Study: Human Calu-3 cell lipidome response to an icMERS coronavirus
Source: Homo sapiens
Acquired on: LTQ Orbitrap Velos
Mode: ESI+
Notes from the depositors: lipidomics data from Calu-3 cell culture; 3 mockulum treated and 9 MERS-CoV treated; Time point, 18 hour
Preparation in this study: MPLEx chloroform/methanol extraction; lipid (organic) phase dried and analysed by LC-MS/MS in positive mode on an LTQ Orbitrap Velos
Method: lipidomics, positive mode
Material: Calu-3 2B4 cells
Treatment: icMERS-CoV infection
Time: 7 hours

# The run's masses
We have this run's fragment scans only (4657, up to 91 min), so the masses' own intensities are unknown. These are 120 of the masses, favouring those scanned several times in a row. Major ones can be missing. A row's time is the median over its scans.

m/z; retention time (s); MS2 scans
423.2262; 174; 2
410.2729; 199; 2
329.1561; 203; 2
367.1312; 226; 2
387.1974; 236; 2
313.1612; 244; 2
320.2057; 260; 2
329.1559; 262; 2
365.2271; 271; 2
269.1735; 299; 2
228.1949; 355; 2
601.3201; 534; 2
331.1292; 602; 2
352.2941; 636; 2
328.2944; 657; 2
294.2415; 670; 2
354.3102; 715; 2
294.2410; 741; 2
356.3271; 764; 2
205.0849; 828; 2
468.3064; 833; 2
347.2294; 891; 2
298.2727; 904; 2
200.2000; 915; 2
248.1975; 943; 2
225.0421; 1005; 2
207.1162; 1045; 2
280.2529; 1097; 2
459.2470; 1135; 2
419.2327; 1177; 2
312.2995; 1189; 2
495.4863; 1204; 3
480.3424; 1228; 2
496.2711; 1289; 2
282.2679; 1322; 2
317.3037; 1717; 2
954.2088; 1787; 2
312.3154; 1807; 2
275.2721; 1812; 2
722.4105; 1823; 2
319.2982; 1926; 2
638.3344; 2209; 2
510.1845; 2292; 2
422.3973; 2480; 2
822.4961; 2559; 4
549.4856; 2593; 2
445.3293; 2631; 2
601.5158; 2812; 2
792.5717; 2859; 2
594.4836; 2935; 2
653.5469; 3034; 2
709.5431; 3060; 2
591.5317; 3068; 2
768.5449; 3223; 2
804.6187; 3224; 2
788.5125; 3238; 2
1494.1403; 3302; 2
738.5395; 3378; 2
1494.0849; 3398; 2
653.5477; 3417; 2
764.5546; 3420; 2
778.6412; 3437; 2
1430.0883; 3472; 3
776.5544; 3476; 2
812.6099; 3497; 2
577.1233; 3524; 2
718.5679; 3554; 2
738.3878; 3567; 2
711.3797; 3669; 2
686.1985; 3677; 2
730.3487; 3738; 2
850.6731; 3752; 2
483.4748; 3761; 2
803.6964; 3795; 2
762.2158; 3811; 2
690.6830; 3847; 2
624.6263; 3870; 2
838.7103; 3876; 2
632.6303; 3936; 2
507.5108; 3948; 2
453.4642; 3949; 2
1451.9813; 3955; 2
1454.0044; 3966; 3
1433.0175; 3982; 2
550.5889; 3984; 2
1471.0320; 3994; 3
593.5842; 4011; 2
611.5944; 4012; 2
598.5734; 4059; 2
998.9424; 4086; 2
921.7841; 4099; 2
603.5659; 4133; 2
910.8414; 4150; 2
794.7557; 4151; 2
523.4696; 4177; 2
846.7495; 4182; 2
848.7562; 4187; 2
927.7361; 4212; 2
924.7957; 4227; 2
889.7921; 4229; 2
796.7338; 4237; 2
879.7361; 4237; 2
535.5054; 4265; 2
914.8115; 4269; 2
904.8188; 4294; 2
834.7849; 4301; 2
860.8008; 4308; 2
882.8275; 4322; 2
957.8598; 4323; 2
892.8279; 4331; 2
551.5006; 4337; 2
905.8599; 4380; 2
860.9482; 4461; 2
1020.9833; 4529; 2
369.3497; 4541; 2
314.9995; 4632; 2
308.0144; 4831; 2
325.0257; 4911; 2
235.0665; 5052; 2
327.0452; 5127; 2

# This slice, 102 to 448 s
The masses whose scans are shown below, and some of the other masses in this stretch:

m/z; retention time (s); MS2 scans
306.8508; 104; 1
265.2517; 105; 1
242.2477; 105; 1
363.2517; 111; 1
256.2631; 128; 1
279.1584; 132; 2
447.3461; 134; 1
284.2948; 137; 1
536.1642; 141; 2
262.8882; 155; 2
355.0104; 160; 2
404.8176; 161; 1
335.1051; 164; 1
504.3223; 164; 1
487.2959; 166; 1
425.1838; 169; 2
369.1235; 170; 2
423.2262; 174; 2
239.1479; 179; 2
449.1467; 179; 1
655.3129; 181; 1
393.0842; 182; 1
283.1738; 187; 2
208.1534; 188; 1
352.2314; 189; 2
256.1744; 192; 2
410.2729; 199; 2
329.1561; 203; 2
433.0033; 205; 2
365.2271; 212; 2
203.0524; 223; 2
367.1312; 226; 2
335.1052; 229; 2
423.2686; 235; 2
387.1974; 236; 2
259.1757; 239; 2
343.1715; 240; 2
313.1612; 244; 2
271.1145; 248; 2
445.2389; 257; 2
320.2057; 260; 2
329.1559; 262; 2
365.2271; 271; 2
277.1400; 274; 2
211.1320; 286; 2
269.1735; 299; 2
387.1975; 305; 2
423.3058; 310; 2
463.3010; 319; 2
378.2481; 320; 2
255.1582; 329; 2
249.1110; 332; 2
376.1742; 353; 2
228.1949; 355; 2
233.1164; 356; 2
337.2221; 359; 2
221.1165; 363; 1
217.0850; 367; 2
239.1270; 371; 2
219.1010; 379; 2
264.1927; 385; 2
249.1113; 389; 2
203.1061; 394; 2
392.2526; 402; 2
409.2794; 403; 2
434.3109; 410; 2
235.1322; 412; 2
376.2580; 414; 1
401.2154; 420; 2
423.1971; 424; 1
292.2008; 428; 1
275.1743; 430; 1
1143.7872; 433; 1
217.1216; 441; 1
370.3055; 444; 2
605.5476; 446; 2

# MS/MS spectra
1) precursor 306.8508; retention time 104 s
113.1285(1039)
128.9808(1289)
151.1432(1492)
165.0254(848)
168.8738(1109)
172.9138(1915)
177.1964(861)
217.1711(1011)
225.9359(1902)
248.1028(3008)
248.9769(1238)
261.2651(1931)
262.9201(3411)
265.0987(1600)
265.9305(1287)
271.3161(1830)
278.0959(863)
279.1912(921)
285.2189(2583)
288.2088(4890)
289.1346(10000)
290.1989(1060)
Reads as inorganic or metal-containing ion. A better scan would help confirm this.

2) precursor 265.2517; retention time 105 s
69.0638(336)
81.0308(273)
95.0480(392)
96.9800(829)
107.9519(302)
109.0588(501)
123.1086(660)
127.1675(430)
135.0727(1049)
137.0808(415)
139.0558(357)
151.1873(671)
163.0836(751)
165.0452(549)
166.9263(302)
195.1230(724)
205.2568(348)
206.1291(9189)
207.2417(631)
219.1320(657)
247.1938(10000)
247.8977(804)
Ion formula probably C18H33O+. A better scan would help confirm this. Some main peaks are unassigned, so the spectrum may be mixed.

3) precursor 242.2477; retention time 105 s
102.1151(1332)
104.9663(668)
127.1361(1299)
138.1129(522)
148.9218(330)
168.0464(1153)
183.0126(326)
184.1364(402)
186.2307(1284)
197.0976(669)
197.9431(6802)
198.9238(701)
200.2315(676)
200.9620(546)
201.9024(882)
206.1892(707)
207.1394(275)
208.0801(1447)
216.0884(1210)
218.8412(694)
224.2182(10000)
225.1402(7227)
Ion formula probably C15H32NO+. A better scan would help confirm this. Some main peaks are unassigned, so the spectrum may be mixed.

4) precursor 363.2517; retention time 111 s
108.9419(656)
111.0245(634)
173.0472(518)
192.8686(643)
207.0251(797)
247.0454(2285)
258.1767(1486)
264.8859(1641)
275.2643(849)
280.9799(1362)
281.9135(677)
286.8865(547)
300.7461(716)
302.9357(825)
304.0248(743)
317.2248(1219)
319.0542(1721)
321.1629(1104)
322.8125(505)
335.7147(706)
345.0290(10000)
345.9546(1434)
Ion formula probably C22H35O4+. A better scan would help confirm this. Some main peaks are unassigned, so the spectrum may be mixed.

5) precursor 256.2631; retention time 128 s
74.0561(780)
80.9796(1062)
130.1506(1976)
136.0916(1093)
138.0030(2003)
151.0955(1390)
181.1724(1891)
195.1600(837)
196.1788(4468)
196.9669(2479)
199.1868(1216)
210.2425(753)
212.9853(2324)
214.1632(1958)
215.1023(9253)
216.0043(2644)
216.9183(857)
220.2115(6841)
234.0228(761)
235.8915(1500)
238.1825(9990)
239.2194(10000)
Ion formula probably C16H34NO+. A better scan would help confirm this. Some main peaks are unassigned, so the spectrum may be mixed.

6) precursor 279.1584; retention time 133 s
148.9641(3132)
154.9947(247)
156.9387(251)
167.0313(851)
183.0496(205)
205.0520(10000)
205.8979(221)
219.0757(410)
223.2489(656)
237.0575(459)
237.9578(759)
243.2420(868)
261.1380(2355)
Ion formula probably C16H23O4+. A better scan would help confirm this. Some main peaks are unassigned, so the spectrum may be mixed.

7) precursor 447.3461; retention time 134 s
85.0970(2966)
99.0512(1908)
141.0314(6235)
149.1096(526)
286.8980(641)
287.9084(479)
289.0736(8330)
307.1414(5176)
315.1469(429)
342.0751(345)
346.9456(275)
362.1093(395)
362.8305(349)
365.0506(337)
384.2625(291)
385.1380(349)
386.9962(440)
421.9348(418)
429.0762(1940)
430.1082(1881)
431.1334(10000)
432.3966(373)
Ion formula probably C28H47O4+. A better scan would help confirm this. Some main peaks are unassigned, so the spectrum may be mixed.

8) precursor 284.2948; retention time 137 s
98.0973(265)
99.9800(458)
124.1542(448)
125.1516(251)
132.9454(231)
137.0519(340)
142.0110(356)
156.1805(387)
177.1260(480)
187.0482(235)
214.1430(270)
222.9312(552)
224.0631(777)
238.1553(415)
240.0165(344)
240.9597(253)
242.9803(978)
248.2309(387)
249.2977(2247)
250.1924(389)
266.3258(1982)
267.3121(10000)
Ion formula probably C18H38NO+. A better scan would help confirm this. Some main peaks are unassigned, so the spectrum may be mixed.

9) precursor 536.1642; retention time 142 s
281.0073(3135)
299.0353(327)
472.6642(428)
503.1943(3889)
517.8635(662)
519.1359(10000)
Reads as siloxane background ion. A better scan would help confirm this.

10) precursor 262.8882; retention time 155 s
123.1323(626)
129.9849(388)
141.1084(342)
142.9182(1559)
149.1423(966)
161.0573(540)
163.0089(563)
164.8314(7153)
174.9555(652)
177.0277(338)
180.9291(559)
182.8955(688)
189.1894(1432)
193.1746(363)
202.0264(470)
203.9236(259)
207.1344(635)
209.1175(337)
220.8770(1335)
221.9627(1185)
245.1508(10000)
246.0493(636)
Reads as inorganic or metal-containing ion. A better scan would help confirm this.

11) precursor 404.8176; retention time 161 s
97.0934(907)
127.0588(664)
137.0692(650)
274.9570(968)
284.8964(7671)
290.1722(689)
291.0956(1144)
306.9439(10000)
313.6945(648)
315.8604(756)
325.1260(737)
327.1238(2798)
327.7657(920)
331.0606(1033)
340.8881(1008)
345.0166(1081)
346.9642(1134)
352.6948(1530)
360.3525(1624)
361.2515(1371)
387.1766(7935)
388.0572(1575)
Reads as inorganic or metal-containing ion. A better scan would help confirm this.

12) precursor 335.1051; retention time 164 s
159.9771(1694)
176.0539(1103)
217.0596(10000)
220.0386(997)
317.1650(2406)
[M+H]+ of C16H18N2O4S; probably Penicillin G, CC1(C)SC2C(NC(=O)Cc3ccccc3)C(=O)N2C1C(=O)O or a near isomer. A better scan would help confirm this.
Peak formulas, by exact mass: 217.0596 C11H9N2O3+

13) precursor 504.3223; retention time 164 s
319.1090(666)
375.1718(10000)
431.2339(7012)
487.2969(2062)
Ion formula probably C29H47NO4P+.
Peak formulas, by exact mass: 487.2969 C29H44O4P+ (loss of NH3); 431.2339 C25H36O4P+ (loss of C4H11N); 375.1718 C21H28O4P+; 319.1090 C17H20O4P+
Structure candidates for C29H43O4P [M+NH4]+, most likely first: CC(C)(C)c1cc2c(c(C(C)(C)C)c1)OP(=O)(O)Oc1c(cc(C(C)(C)C)cc1C(C)(C)C)C2, p=0.47; something else, p=0.53

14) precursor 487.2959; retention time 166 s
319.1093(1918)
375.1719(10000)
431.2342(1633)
[M+H]+ of C29H43O4P; best candidate, uncertain: CC(C)(C)c1cc2c(c(C(C)(C)C)c1)OP(=O)(O)Oc1c(cc(C(C)(C)C)cc1C(C)(C)C)C2.
Peak formulas, by exact mass: 431.2342 C25H36O4P+ (loss of C4H8); 375.1719 C21H28O4P+; 319.1093 C17H20O4P+
Structure candidates for C29H43O4P [M+H]+, most likely first: CC(C)(C)c1cc2c(c(C(C)(C)C)c1)OP(=O)(O)Oc1c(cc(C(C)(C)C)cc1C(C)(C)C)C2, p=0.54; CC(C)(C)c1ccc2c(C(C)(C)C)c1Cc1c(C(C)(C)C)ccc(c1C(C)(C)C)OP(=O)(O)O2, p=0.04; COP1(=O)Oc2c(cc(C(C)(C)C)cc2C(C)(C)C)-c2cc(C(C)(C)C)cc(C(C)(C)C)c2O1, p=0.04; CC(C)(C)c1cc2c(c(C(C)(C)C)c1)Cc1c(cc(C(C)(C)C)cc1C(C)(C)C)OP(=O)(O)O2, p=0.04; something else, p=0.34

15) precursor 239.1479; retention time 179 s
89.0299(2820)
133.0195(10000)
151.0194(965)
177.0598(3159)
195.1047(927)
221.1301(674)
Composition C10H23O6+; not identified further. A better scan would help confirm this. Some main peaks are unassigned, so the spectrum may be mixed.

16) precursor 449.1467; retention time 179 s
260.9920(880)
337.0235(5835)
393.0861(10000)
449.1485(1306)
Ion formula probably C19H31O8P2+. A better scan would help confirm this.
Peak formulas, by exact mass: 449.1485 C19H31O8P2+ (precursor); 393.0861 C15H23O8P2+ (loss of C4H8); 337.0235 C11H15O8P2+; 260.9920 C5H11O8P2+
Structure candidates for C19H30O8P2 [M+H]+, most likely first: CC(C)(C)c1ccc(OP2(=O)OCC3(COP(=O)(O)OC3)CO2)c(C(C)(C)C)c1, p=0.32; something else, p=0.68

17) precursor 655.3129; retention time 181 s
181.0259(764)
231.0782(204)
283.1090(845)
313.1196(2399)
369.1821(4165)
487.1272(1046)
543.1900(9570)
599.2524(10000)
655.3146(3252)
Precursor loses C4H8 to 599.2524. Candidate ion formulas, none certain: C33H53O9P2+, score 0.29; C40H44N2NaO5+, score 0.20.

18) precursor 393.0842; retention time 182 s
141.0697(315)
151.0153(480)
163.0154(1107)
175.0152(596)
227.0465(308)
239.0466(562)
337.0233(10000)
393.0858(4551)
Precursor loses C4H8 to 337.0233. Candidate ion formulas, none certain: C15H23O8P2+, score 0.53; C20H19NaO5P+, score 0.16. The first would be C15H22O8P2 as [M+H]+. Under C15H23O8P2+: peaks explained: 337.0233 C11H15O8P2+, 239.0466 C11H12O4P+, 175.0152 C6H8O4P+, 163.0154 C5H8O4P+, 151.0153 C4H8O4P+.

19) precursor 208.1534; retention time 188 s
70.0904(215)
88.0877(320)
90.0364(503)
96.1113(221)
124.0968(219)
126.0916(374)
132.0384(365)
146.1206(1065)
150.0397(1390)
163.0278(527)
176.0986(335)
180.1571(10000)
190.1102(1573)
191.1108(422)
Ion formula probably C9H22NO4+. A better scan would help confirm this.

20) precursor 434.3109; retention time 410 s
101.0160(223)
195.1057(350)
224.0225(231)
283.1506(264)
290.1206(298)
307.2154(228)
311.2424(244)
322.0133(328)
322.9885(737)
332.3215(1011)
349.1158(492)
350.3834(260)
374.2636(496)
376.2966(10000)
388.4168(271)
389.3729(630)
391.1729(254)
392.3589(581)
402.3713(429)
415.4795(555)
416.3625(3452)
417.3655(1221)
Ion formula probably C23H40N5O3+. A better scan would help confirm this.
Peak formulas, by exact mass: 376.2966 C22H38N3O2+ (loss of CH2N2O)

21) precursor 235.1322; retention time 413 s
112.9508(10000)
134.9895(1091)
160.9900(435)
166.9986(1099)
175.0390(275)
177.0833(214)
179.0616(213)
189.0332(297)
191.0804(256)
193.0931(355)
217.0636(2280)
Composition C14H19O3+; not identified further. A better scan would help confirm this. Some main peaks are unassigned, so the spectrum may be mixed.

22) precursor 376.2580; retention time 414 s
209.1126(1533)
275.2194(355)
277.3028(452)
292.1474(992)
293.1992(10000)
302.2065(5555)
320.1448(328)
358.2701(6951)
Composition C21H34N3O3+; not identified further. A better scan would help confirm this.

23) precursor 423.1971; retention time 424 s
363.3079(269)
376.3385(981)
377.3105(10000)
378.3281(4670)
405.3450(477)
Ion formula probably C20H32NaO8+. This ion alone may not settle the call. Some main peaks are unassigned, so the spectrum may be mixed.

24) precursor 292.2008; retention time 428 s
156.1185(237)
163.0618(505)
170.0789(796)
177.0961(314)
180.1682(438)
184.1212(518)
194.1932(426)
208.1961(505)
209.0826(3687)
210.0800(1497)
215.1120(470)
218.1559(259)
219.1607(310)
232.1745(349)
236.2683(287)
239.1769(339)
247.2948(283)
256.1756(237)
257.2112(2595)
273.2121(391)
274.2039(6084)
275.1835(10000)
Ion formula probably C16H26N3O2+. A better scan would help confirm this. Some main peaks are unassigned, so the spectrum may be mixed.

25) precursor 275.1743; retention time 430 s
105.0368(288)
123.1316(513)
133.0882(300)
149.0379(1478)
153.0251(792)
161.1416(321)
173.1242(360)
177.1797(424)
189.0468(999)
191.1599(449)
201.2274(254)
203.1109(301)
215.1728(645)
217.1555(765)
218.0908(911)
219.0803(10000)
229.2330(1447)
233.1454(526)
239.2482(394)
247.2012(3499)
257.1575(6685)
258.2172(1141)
Ion formula probably C16H23N2O2+. A better scan would help confirm this. Some main peaks are unassigned, so the spectrum may be mixed.

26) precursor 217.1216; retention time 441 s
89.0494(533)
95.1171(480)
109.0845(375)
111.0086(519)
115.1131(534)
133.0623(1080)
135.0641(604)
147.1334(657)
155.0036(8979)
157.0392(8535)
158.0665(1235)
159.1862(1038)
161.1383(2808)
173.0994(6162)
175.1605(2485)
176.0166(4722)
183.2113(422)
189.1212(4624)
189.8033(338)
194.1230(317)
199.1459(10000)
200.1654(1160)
Ion formula probably C14H17O2+. A better scan would help confirm this. Some main peaks are unassigned, so the spectrum may be mixed.

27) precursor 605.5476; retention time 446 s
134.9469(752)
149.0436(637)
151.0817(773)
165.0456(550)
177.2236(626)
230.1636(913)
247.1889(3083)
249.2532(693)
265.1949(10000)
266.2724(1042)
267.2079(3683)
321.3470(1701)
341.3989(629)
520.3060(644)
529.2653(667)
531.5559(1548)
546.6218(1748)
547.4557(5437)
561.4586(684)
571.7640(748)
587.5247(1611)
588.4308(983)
Ion formula probably C39H73O4+.

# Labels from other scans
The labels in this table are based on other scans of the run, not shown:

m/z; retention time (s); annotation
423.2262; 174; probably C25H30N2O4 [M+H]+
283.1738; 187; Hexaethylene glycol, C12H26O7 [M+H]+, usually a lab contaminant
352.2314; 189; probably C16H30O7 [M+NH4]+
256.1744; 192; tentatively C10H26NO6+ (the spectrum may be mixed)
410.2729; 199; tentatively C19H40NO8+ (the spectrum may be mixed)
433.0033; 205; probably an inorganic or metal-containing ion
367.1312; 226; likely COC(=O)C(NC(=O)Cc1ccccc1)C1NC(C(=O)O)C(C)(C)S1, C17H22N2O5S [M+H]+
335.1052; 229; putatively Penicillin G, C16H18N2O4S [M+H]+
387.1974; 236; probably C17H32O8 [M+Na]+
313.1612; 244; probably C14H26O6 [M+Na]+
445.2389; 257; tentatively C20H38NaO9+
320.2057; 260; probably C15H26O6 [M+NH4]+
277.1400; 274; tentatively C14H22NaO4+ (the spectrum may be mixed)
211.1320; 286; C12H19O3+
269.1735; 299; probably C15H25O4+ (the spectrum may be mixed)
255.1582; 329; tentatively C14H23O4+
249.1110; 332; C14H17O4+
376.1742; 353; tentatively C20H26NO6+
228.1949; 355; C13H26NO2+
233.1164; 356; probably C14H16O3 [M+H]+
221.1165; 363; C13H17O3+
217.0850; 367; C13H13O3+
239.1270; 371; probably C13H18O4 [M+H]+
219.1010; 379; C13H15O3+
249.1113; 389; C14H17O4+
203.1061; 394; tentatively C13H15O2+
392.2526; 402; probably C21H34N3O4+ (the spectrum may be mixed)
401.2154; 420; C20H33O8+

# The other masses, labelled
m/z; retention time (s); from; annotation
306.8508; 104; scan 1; probably an inorganic or metal-containing ion
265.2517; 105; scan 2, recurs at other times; tentatively C18H33O+ (the spectrum may be mixed) (perhaps background, or a peak's tail)
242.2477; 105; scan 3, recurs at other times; tentatively C15H32NO+ (the spectrum may be mixed) (perhaps background, or a peak's tail)
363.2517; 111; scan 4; tentatively C22H35O4+ (the spectrum may be mixed)
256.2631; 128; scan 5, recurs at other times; tentatively C16H34NO+ (the spectrum may be mixed) (perhaps background, or a peak's tail)
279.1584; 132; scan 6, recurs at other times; tentatively C16H23O4+ (the spectrum may be mixed) (perhaps background, or a peak's tail)
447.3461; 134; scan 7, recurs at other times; tentatively C28H47O4+ (the spectrum may be mixed) (perhaps background, or a peak's tail)
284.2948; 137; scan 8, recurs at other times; tentatively C18H38NO+ (the spectrum may be mixed) (perhaps background, or a peak's tail)
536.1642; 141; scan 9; probably a siloxane background ion
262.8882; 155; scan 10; probably an inorganic or metal-containing ion
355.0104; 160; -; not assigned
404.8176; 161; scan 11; probably an inorganic or metal-containing ion
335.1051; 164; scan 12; likely Penicillin G or an isomer, C16H18N2O4S [M+H]+
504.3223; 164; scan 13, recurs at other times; tentatively C29H47NO4P+ (perhaps background, or a peak's tail)
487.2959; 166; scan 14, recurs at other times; tentatively CC(C)(C)c1cc2c(c(C(C)(C)C)c1)OP(=O)(O)Oc1c(cc(C(C)(C)C)cc1C(C)(C)C)C2, C29H43O4P [M+H]+, usually a lab contaminant (perhaps background, or a peak's tail)
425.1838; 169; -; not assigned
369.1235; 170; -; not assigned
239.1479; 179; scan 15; probably C10H23O6+ (the spectrum may be mixed)
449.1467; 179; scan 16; tentatively C19H31O8P2+
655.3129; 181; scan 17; not assigned
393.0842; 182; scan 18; not assigned
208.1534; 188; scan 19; tentatively C9H22NO4+
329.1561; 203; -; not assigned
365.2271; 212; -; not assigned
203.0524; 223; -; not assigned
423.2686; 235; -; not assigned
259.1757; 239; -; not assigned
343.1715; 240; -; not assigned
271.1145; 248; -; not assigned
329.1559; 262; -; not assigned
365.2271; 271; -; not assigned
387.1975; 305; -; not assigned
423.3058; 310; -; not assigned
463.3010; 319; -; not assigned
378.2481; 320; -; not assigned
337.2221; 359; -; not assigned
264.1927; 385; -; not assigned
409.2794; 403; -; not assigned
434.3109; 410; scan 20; tentatively C23H40N5O3+
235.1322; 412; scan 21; probably C14H19O3+ (the spectrum may be mixed)
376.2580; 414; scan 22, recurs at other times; probably C21H34N3O3+ (perhaps background, or a peak's tail)
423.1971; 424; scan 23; tentatively C20H32NaO8+ (the spectrum may be mixed)
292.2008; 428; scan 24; tentatively C16H26N3O2+ (the spectrum may be mixed)
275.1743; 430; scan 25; tentatively C16H23N2O2+ (the spectrum may be mixed)
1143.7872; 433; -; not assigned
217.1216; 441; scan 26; tentatively C14H17O2+ (the spectrum may be mixed)
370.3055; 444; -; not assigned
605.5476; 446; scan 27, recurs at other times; tentatively C39H73O4+ (perhaps background, or a peak's tail)